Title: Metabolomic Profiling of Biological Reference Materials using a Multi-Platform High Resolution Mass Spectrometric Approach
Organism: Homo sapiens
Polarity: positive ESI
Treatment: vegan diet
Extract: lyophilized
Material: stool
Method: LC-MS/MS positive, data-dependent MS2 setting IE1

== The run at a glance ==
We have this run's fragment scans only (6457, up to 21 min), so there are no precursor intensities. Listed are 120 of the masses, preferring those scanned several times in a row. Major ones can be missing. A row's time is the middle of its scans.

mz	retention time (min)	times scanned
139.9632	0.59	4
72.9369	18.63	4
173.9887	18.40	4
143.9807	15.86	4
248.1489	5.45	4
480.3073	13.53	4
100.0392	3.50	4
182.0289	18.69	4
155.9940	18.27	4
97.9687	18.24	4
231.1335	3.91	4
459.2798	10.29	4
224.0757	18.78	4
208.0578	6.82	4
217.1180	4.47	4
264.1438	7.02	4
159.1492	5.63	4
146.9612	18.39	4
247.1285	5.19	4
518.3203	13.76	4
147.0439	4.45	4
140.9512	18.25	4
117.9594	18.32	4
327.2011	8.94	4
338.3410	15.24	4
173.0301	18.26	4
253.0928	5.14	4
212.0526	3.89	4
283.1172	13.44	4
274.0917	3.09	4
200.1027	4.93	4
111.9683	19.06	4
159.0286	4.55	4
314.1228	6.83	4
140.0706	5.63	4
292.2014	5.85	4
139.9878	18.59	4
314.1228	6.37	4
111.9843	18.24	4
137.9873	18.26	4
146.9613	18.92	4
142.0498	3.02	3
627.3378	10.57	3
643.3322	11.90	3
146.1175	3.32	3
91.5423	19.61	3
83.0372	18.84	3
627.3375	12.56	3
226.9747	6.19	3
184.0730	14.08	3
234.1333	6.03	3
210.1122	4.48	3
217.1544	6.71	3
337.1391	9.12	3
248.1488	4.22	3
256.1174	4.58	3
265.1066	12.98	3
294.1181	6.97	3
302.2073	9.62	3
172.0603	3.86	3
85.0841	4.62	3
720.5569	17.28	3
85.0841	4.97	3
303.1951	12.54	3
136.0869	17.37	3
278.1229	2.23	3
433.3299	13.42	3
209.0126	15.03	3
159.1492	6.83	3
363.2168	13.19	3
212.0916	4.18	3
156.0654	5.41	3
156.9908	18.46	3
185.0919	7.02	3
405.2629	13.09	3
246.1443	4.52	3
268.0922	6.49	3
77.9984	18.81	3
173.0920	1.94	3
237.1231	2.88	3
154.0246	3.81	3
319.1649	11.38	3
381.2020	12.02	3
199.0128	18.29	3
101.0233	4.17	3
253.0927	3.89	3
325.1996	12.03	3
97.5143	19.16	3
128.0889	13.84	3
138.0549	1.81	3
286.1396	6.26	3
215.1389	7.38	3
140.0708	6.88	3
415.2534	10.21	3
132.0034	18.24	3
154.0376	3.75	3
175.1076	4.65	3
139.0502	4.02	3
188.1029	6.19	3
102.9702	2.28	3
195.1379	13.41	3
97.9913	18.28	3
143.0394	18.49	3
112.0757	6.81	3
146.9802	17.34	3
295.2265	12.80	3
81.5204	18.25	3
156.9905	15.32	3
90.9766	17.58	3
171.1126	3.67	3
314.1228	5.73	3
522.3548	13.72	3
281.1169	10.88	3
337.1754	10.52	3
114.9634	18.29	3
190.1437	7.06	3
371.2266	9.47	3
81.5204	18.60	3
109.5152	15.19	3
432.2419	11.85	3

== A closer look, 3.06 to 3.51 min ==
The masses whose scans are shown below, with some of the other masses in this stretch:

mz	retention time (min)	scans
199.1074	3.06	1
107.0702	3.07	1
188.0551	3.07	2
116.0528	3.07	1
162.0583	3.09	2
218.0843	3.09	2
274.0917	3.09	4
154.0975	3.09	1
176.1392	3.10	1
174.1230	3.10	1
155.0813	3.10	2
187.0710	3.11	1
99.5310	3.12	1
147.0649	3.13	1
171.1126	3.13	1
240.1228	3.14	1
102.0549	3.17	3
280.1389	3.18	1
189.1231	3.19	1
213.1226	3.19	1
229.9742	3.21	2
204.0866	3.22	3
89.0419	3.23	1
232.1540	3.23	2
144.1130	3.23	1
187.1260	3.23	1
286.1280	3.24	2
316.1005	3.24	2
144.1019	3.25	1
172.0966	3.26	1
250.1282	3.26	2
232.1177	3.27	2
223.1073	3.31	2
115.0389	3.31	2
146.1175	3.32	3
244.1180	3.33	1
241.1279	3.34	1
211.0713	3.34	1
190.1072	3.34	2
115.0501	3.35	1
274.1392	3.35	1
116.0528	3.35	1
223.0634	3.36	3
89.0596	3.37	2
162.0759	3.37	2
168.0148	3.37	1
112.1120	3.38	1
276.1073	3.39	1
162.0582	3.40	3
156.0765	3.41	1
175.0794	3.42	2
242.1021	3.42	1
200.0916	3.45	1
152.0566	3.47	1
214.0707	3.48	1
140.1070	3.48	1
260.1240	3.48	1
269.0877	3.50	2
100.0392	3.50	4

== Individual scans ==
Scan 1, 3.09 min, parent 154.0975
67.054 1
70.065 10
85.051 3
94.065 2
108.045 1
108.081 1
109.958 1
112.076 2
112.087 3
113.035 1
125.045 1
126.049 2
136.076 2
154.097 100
Composition C7H12N3O+; not identified further.
Ranked candidates for C7H11N3O [M+H]+:
9% N-Acetylhistamine, CC(=O)NCCc1c[nH]cn1
9% N=C1NC(=O)CC2CCCN12
82% none of these
Annotated peaks:
m/z 67.054 C5H7+ loss of C2H5N3O
m/z 70.065 C4H8N+ loss of C3H4N2O
m/z 94.065 C6H8N+ loss of CH4N2O
m/z 108.045 C6H6NO+ loss of CH6N2
m/z 112.076 C6H10NO+ loss of CH2N2
m/z 112.087 C5H10N3+ loss of C2H2O
m/z 154.097 C7H12N3O+ (precursor)

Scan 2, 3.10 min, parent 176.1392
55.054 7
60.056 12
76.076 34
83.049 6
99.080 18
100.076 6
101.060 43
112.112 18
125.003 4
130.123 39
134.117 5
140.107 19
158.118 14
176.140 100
C7H18N3O2+; most likely C7H17N3O2 as [M+H]+. No structure assigned. Likely class: Organonitrogen compounds.
Annotated peaks:
m/z 55.054 C4H7+
m/z 76.076 C3H10NO+
m/z 83.049 C5H7O+
m/z 99.080 C6H11O+ loss of CH7N3O
m/z 100.076 C5H10NO+ loss of C2H8N2O
m/z 101.060 C5H9O2+ loss of C2H9N3
m/z 134.117 C6H16NO2+ loss of CH2N2
m/z 176.140 C7H18N3O2+ (precursor)

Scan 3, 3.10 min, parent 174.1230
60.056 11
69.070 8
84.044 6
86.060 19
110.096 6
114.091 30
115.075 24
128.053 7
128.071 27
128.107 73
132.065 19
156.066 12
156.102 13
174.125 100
Candidate ion formulas, none certain: C7H16N3O2+, score 0.88. If right, neutral C7H15N3O2, [M+H]+. If C7H16N3O2+: fragments: 128.071 C6H10NO2+, 115.075 C6H11O2+, 114.091 C6H12NO+, 86.060 C4H8NO+, 84.044 C4H6NO+, 69.070 C5H9+. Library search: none.

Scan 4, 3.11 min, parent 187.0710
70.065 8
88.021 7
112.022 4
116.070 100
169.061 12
C7H11N2O4+; most likely C7H10N2O4 as [M+H]+. No structure assigned.
Ranked candidates for C7H10N2O4 [M+H]+:
20% 3-(4-methyl-2,5-dioxoimidazolidin-4-yl)propanoic acid, CC1(CCC(=O)O)NC(=O)NC1=O
4% O=C1NC2CC(O)C(O)CN2C1=O
76% none of these
Annotated peaks:
m/z 70.065 C4H8N+
m/z 116.070 C5H10NO2+ loss of C2HNO2
m/z 169.061 C7H9N2O3+ loss of H2O

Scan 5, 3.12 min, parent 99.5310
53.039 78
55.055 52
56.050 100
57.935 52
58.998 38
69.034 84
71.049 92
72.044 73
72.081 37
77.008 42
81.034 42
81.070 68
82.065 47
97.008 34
No formula scored well. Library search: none.

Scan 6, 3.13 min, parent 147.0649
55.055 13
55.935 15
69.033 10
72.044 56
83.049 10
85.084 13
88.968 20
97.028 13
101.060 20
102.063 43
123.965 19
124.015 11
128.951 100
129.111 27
C6H11O4+; most likely C6H10O4 as [M+H]+. No structure assigned. Some main peaks are unassigned, so the spectrum may be mixed.

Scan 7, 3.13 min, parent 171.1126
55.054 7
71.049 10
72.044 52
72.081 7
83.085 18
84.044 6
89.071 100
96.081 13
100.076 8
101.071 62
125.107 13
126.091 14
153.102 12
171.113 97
Composition C8H15N2O2+; not identified further.
Annotated peaks:
m/z 55.054 C4H7+
m/z 71.049 C4H7O+
m/z 72.044 C3H6NO+ loss of C5H9NO
m/z 72.081 C4H10N+ loss of C4H5NO2
m/z 83.085 C6H11+ loss of C2H4N2O2
m/z 84.044 C4H6NO+ loss of C4H9NO
m/z 89.071 C3H9N2O+ loss of C5H6O
m/z 96.081 C6H10N+ loss of C2H5NO2
m/z 100.076 C5H10NO+ loss of C3H5NO
m/z 101.071 C4H9N2O+ loss of C4H6O
m/z 125.107 C7H13N2+ loss of CH2O2
m/z 126.091 C7H12NO+ loss of CH3NO
m/z 153.102 C8H13N2O+ loss of H2O
m/z 171.113 C8H15N2O2+ (precursor)

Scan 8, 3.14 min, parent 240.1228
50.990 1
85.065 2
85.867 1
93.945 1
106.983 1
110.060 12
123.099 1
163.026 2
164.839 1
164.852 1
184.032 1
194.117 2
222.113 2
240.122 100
Composition C12H18NO4+; not identified further.
Annotated peaks:
m/z 85.065 C5H9O+
m/z 110.060 C6H8NO+
m/z 194.117 C11H16NO2+ loss of CH2O2
m/z 222.113 C12H16NO3+ loss of H2O
m/z 240.122 C12H18NO4+ (precursor)

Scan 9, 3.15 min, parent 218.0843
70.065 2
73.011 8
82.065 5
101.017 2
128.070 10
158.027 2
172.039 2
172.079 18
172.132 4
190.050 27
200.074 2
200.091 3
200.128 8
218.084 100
C9H16NO3S+; most likely C9H15NO3S as [M+H]+. No structure assigned.

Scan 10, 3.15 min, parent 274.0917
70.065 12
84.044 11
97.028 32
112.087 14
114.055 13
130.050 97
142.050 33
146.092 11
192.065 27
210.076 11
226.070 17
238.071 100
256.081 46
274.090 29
Composition C11H16NO7+; not identified further.
Ranked candidates for C11H17NO8 [M+H-H2O]+:
12% N-Fructosyl pyroglutamate, O=C(O)C1CCC(=O)N1CC1(O)OC(CO)C(O)C1O
7% O=C(O)C1CCC(=O)N1CC1(O)OCC(O)C(O)C1O
4% O=C(CN1C(=O)CCC1C(=O)O)C(O)C(O)C(O)CO
77% none of these
Annotated peaks:
m/z 70.065 C4H8N+
m/z 84.044 C4H6NO+
m/z 97.028 C5H5O2+
m/z 114.055 C5H8NO2+
m/z 130.050 C5H8NO3+
m/z 142.050 C6H8NO3+
m/z 192.065 C10H10NO3+
m/z 210.076 C10H12NO4+ loss of CH2O2 + H2O
m/z 226.070 C10H12NO5+ loss of CH4O2
m/z 238.071 C11H12NO5+ loss of 2 H2O
m/z 256.081 C11H14NO6+ loss of H2O
m/z 274.090 C11H16NO7+ (precursor)

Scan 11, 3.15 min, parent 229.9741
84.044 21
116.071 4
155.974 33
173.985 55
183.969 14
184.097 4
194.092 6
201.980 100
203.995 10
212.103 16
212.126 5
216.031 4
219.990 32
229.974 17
Likely inorganic or metal-containing ion.

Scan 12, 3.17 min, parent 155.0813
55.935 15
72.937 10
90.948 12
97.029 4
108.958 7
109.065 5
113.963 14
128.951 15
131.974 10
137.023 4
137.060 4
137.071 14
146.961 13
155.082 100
Composition C7H11N2O2+; not identified further.

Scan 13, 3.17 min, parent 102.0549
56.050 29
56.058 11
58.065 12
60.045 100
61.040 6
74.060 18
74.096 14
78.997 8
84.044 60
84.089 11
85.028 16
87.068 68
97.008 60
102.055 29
Composition C4H8NO2+; not identified further.
Annotated peaks:
m/z 56.050 C3H6N+ loss of CH2O2
m/z 58.065 C3H8N+ loss of CO2
m/z 60.045 C2H6NO+ loss of C2H2O
m/z 74.060 C3H8NO+ loss of CO
m/z 84.044 C4H6NO+ loss of H2O
m/z 85.028 C4H5O2+ loss of NH3
m/z 102.055 C4H8NO2+ (precursor)

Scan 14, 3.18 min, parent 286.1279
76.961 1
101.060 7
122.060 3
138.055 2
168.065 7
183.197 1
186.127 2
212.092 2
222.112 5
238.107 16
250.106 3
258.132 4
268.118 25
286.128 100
Formula C13H19NO6 ([M+H]+), rings plus double bonds: 5. No structure assigned.
Annotated peaks:
m/z 101.060 C5H9O2+
m/z 122.060 C7H8NO+
m/z 138.055 C7H8NO2+
m/z 168.065 C8H10NO3+
m/z 212.092 C10H14NO4+ loss of C3H6O2
m/z 222.112 C12H16NO3+ loss of CH2O2 + H2O
m/z 238.107 C12H16NO4+ loss of CH4O2
m/z 268.118 C13H18NO5+ loss of H2O
m/z 286.128 C13H20NO6+ (precursor)

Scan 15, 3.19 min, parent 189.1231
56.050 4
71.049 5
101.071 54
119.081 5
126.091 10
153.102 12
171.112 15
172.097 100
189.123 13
C8H17N2O3+; most likely C8H16N2O3 as [M+H]+. No structure assigned.
Ranked candidates for C8H16N2O3 [M+H]+:
17% 4-amino-2-(butanoylamino)butanoic acid, CCCC(=O)NC(CCN)C(=O)O (in silico)
83% none of these
Annotated peaks:
m/z 71.049 C4H7O+
m/z 101.071 C4H9N2O+ loss of C4H8O2
m/z 119.081 C4H11N2O2+ loss of C4H6O
m/z 126.091 C7H12NO+ loss of CH5NO2
m/z 153.102 C8H13N2O+ loss of 2 H2O
m/z 171.112 C8H15N2O2+ loss of H2O
m/z 172.097 C8H14NO3+ loss of NH3
m/z 189.123 C8H17N2O3+ (precursor)

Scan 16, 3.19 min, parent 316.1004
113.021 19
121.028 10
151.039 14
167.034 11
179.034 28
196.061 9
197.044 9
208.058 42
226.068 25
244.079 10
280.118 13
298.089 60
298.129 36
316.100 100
C11H19NNaO8+; most likely C11H19NO8 as [M+Na]+. No structure assigned.
Ranked candidates for C11H19NO8 [M+Na]+:
28% N-Acetylmuramic Acid, CC(=O)NC1C(O)OC(CO)C(O)C1OC(C)C(=O)O
72% none of these
Annotated peaks:
m/z 113.021 C3H6NaO3+
m/z 121.028 C7H5O2+
m/z 151.039 C8H7O3+
m/z 167.034 C8H7O4+
m/z 179.034 C9H7O4+
m/z 196.061 C9H10NO4+
m/z 197.044 C9H9O5+
m/z 208.058 C8H11NNaO4+
m/z 226.068 C8H13NNaO5+ loss of C3H6O3
m/z 244.079 C8H15NNaO6+ loss of C3H4O2
m/z 298.089 C11H17NNaO7+ loss of H2O
m/z 316.100 C11H19NNaO8+ (precursor)

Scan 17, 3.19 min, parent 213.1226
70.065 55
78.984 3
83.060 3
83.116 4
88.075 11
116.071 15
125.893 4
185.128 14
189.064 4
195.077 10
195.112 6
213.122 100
Tentatively Pro-Pro, O=C(O)C1CCCN1C(=O)C1CCCN1 or a related isomer (C10H16N2O3, [M+H]+).
Annotated peaks:
m/z 70.065 C4H8N+
m/z 83.060 C4H7N2+
m/z 88.075 C4H10NO+
m/z 116.071 C5H10NO2+ loss of C5H7NO
m/z 185.128 C9H17N2O2+ loss of CO
m/z 195.112 C10H15N2O2+ loss of H2O
m/z 213.122 C10H17N2O3+ (precursor)

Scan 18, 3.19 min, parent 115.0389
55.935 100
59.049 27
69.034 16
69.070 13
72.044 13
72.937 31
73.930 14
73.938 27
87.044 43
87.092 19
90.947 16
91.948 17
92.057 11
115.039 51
Composition C5H7O3+; not identified further. A better scan would help confirm this. Some main peaks are unassigned, so the spectrum may be mixed.

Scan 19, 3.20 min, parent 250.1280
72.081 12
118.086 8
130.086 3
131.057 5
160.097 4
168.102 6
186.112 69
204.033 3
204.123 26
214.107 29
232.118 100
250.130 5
C10H20NO6+; most likely C10H19NO6 as [M+H]+. No structure assigned.
Ranked candidates for C10H19NO6 [M+H]+:
14% CC(C)C(NCC1(O)OCC(O)C1O)C(=O)O (in silico)
13% CC(C)C(NCC(=O)C(O)C(O)CO)C(=O)O
4% O=C(O)CCCCNCC1(O)OCC(O)C1O
69% none of these
Annotated peaks:
m/z 72.081 C4H10N+
m/z 118.086 C5H12NO2+
m/z 168.102 C9H14NO2+
m/z 186.112 C9H16NO3+ loss of CH2O2 + H2O
m/z 204.123 C9H18NO4+ loss of CH2O2
m/z 214.107 C10H16NO4+ loss of 2 H2O
m/z 232.118 C10H18NO5+ loss of H2O
m/z 250.130 C10H20NO6+ (precursor)

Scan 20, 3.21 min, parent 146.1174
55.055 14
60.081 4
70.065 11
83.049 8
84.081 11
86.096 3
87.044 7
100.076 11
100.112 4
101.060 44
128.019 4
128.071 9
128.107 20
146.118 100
Composition C7H16NO2+; not identified further.
Annotated peaks:
m/z 55.055 C4H7+ loss of C3H9NO2
m/z 60.081 C3H10N+ loss of C4H6O2
m/z 70.065 C4H8N+ loss of C3H8O2
m/z 83.049 C5H7O+
m/z 84.081 C5H10N+ loss of C2H6O2
m/z 86.096 C5H12N+ loss of C2H4O2
m/z 87.044 C4H7O2+ loss of C3H9N
m/z 100.076 C5H10NO+ loss of C2H6O
m/z 100.112 C6H14N+ loss of CH2O2
m/z 101.060 C5H9O2+ loss of C2H7N
m/z 128.107 C7H14NO+ loss of H2O
m/z 146.118 C7H16NO2+ (precursor)

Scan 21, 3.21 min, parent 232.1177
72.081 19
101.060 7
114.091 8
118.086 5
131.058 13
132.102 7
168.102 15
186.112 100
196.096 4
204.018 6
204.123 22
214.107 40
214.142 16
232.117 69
Elutes with scan 19, and together they fit one molecule, C10H19NO6, as [M+H]+ there and [M+H-H2O]+ here. The ion is then C10H18NO5+.
Annotated peaks:
m/z 72.081 C4H10N+
m/z 101.060 C5H9O2+
m/z 114.091 C6H12NO+
m/z 118.086 C5H12NO2+
m/z 132.102 C6H14NO2+
m/z 168.102 C9H14NO2+ loss of CH2O2 + H2O
m/z 186.112 C9H16NO3+ loss of CH2O2
m/z 196.096 C10H14NO3+ loss of 2 H2O
m/z 204.123 C9H18NO4+ loss of CO
m/z 214.107 C10H16NO4+ loss of H2O
m/z 232.117 C10H18NO5+ (precursor)

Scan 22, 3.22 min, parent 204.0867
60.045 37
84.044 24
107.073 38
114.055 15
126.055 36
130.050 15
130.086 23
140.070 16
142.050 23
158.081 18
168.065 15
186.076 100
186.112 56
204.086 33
Composition C8H14NO5+; not identified further.
Annotated peaks:
m/z 60.045 C2H6NO+
m/z 84.044 C4H6NO+
m/z 107.073 C7H9N+•
m/z 114.055 C5H8NO2+ loss of C3H6O3
m/z 126.055 C6H8NO2+ loss of C2H6O3
m/z 130.050 C5H8NO3+ loss of C3H6O2
m/z 130.086 C6H12NO2+ loss of C2H2O3
m/z 140.070 C7H10NO2+ loss of CH2O2 + H2O
m/z 142.050 C6H8NO3+ loss of C2H6O2
m/z 158.081 C7H12NO3+ loss of CH2O2
m/z 168.065 C8H10NO3+ loss of 2 H2O
m/z 186.076 C8H12NO4+ loss of H2O
m/z 204.086 C8H14NO5+ (precursor)

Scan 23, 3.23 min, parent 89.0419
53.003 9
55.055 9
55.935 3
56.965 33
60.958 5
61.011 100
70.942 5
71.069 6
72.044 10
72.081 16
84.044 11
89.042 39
C4H9S+; most likely C4H8S as [M+H]+. No structure assigned.
Ranked candidates:
10% Tetrahydrothiophene, C1CCSC1 as [M+H]+
4% 2-ethylsulfanylethanol, CCSCCO as [M+H-H2O]+
3% Allyl methyl sulfide, C=CCSC as [M+H]+
83% none of these
Annotated peaks:
m/z 55.055 C4H7+ loss of H2S
m/z 61.011 C2H5S+ loss of C2H4
m/z 89.042 C4H9S+ (precursor)

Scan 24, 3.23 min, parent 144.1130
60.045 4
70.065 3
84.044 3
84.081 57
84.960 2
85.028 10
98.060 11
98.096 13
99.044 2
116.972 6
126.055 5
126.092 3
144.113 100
C6H14N3O+; most likely C6H13N3O as [M+H]+. No structure assigned.
Annotated peaks:
m/z 60.045 C2H6NO+ loss of C4H8N2
m/z 70.065 C4H8N+ loss of C2H6N2O
m/z 84.044 C4H6NO+ loss of C2H8N2
m/z 84.081 C5H10N+ loss of CH4N2O
m/z 98.060 C5H8NO+ loss of CH6N2
m/z 144.113 C6H14N3O+ (precursor)

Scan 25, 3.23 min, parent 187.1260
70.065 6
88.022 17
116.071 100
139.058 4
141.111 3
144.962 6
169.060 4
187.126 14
Best ion formula, uncertain: C9H19N2S+. A better scan would help confirm this. Some main peaks are unassigned, so the spectrum may be mixed.

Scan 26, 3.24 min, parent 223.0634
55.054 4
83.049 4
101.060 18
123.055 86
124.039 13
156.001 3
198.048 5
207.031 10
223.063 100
Likely siloxane background ion. A better scan would help confirm this.

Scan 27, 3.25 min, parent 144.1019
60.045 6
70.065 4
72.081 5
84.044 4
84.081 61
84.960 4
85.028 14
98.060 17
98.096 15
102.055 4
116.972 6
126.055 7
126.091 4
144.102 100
Composition C7H14NO2+; not identified further.
Annotated peaks:
m/z 60.045 C2H6NO+ loss of C5H8O
m/z 70.065 C4H8N+ loss of C3H6O2
m/z 72.081 C4H10N+ loss of C3H4O2
m/z 84.044 C4H6NO+ loss of C3H8O
m/z 84.081 C5H10N+ loss of C2H4O2
m/z 85.028 C4H5O2+ loss of C3H9N
m/z 98.060 C5H8NO+ loss of C2H6O
m/z 98.096 C6H12N+ loss of CH2O2
m/z 102.055 C4H8NO2+ loss of C3H6
m/z 126.091 C7H12NO+ loss of H2O
m/z 144.102 C7H14NO2+ (precursor)

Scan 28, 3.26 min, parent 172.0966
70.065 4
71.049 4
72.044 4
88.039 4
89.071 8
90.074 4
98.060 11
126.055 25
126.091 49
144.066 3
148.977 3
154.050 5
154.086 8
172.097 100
Composition C8H14NO3+; not identified further.
Annotated peaks:
m/z 70.065 C4H8N+
m/z 71.049 C4H7O+
m/z 72.044 C3H6NO+
m/z 88.039 C3H6NO2+ loss of C5H8O
m/z 98.060 C5H8NO+ loss of C3H6O2
m/z 126.055 C6H8NO2+ loss of C2H6O
m/z 126.091 C7H12NO+ loss of CH2O2
m/z 144.066 C6H10NO3+ loss of C2H4
m/z 154.086 C8H12NO2+ loss of H2O
m/z 172.097 C8H14NO3+ (precursor)

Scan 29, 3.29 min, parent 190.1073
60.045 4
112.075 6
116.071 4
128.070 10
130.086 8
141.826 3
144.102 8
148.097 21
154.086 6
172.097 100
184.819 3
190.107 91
Composition C8H16NO4+; not identified further.
Annotated peaks:
m/z 60.045 C2H6NO+
m/z 112.075 C6H10NO+ loss of C2H6O3
m/z 128.070 C6H10NO2+ loss of C2H6O2
m/z 130.086 C6H12NO2+ loss of C2H4O2
m/z 144.102 C7H14NO2+ loss of CH2O2
m/z 148.097 C6H14NO3+ loss of C2H2O
m/z 154.086 C8H12NO2+ loss of 2 H2O
m/z 172.097 C8H14NO3+ loss of H2O
m/z 190.107 C8H16NO4+ (precursor)

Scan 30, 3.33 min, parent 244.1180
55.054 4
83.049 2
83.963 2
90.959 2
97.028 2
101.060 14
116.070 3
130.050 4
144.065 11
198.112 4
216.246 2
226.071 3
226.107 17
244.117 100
Composition C11H18NO5+; not identified further.
Annotated peaks:
m/z 55.054 C4H7+
m/z 83.049 C5H7O+
m/z 97.028 C5H5O2+
m/z 101.060 C5H9O2+
m/z 116.070 C5H10NO2+
m/z 130.050 C5H8NO3+
m/z 144.065 C6H10NO3+
m/z 198.112 C10H16NO3+ loss of CH2O2
m/z 226.107 C11H16NO4+ loss of H2O
m/z 244.117 C11H18NO5+ (precursor)

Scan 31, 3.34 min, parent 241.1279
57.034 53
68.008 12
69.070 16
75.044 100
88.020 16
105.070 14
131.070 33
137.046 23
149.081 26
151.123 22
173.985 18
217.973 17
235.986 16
Composition C9H21O7+; not identified further.
Ranked candidates for C9H20O7 [M+H]+:
25% OCC(O)COCC(O)COCC(O)CO
14% OCC(O)COCC(O)COC(CO)CO
8% OCC(CO)OCC(O)COC(CO)CO
7% OCC(O)COCC(CO)OCC(O)CO
5% OCC(O)COCC(CO)OC(CO)CO
41% none of these
Annotated peaks:
m/z 57.034 C3H5O+
m/z 69.070 C5H9+
m/z 75.044 C3H7O2+
m/z 105.070 C8H9+
m/z 131.070 C6H11O3+
m/z 149.081 C6H13O4+ loss of C3H8O3

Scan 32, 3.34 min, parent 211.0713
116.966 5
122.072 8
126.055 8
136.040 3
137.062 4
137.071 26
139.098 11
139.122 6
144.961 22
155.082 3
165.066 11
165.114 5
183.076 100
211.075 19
Best ion formula, uncertain: C9H11N2O4+. Another ion of the same compound would help confirm this.
Annotated peaks:
m/z 126.055 C6H8NO2+ loss of C3H3NO2
m/z 137.071 C7H9N2O+ loss of C2H2O3
m/z 165.066 C8H9N2O2+ loss of CH2O2
m/z 183.076 C8H11N2O3+ loss of CO

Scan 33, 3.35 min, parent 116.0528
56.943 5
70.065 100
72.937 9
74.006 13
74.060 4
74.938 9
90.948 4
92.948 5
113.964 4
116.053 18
Composition C5H10NS+; not identified further. Possibly formed in the source.
Annotated peaks:
m/z 70.065 C4H8N+ loss of CH2S
m/z 74.006 C2H4NS+ loss of C3H6
m/z 116.053 C5H10NS+ (precursor)

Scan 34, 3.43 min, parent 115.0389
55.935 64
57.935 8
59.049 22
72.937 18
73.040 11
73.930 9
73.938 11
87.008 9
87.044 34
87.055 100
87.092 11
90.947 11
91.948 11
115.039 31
Composition C5H7O3+; not identified further. A better scan would help confirm this. Some main peaks are unassigned, so the spectrum may be mixed.

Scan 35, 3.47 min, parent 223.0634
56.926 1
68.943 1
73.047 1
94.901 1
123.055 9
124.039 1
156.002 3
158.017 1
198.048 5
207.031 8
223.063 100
Likely siloxane background ion. A better scan would help confirm this.

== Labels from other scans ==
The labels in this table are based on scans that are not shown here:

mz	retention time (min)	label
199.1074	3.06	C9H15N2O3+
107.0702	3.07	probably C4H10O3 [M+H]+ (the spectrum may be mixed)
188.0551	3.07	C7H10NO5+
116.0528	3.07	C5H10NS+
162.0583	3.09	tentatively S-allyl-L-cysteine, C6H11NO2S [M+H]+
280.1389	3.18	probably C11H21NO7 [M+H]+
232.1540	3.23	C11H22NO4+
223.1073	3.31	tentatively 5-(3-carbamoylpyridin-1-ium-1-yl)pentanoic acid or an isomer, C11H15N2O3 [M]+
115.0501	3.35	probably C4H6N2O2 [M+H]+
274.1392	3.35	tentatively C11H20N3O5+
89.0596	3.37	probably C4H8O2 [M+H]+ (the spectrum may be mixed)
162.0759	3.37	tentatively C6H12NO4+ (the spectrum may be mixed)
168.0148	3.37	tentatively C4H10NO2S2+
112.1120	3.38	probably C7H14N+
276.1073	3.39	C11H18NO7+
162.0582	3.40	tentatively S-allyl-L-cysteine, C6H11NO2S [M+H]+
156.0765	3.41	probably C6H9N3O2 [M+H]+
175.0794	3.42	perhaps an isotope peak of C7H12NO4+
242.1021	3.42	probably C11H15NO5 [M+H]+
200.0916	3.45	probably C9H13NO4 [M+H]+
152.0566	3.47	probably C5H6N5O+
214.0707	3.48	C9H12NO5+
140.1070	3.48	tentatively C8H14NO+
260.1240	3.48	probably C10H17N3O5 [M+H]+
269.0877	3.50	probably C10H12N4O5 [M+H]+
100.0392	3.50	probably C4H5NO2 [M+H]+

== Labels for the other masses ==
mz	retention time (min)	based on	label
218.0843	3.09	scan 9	probably C9H15NO3S [M+H]+
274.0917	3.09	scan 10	C11H16NO7+
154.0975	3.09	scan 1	C7H12N3O+
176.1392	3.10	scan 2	probably C7H17N3O2 [M+H]+
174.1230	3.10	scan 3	unknown
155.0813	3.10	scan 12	probably C7H11N2O2+
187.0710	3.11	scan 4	probably C7H10N2O4 [M+H]+
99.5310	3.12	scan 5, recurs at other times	unknown (perhaps background, or a peak's tail)
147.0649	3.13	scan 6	probably C6H10O4 [M+H]+ (the spectrum may be mixed)
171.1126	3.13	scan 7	C8H15N2O2+
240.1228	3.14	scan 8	C12H18NO4+
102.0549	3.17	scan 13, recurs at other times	C4H8NO2+ (perhaps background, or a peak's tail)
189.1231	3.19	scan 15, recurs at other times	probably C8H16N2O3 [M+H]+ (perhaps background, or a peak's tail)
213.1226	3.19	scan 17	tentatively Pro-Pro or an isomer, C10H16N2O3 [M+H]+
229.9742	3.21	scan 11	probably an inorganic or metal-containing ion
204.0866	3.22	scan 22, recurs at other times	C8H14NO5+ (perhaps background, or a peak's tail)
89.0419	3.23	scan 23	probably C4H8S [M+H]+
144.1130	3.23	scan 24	probably C6H13N3O [M+H]+
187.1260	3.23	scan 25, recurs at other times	tentatively C9H19N2S+ (the spectrum may be mixed) (perhaps background, or a peak's tail)
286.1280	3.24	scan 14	probably C13H19NO6 [M+H]+
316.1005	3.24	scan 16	probably C11H19NO8 [M+Na]+
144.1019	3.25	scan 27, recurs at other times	C7H14NO2+ (perhaps background, or a peak's tail)
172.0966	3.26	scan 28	C8H14NO3+
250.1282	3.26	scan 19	probably C10H19NO6 [M+H]+
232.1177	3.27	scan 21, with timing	probably [M+H-H2O]+ of the molecule that gives 250.1282 (C10H19NO6)
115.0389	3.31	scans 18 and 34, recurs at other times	probably C5H7O3+ (the spectrum may be mixed) (perhaps background, or a peak's tail)
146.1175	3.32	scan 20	C7H16NO2+
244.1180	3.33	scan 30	C11H18NO5+
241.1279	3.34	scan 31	C9H21O7+
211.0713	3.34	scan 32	tentatively C9H11N2O4+
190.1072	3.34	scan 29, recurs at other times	C8H16NO4+ (perhaps background, or a peak's tail)
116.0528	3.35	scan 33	C5H10NS+
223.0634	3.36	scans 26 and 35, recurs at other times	probably a siloxane background ion (perhaps background, or a peak's tail)

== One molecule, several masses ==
- At 3.26 min, 2 masses probably come from one molecule, C10H19NO6: 250.1282 [M+H]+ and 232.1177 [M+H-H2O]+.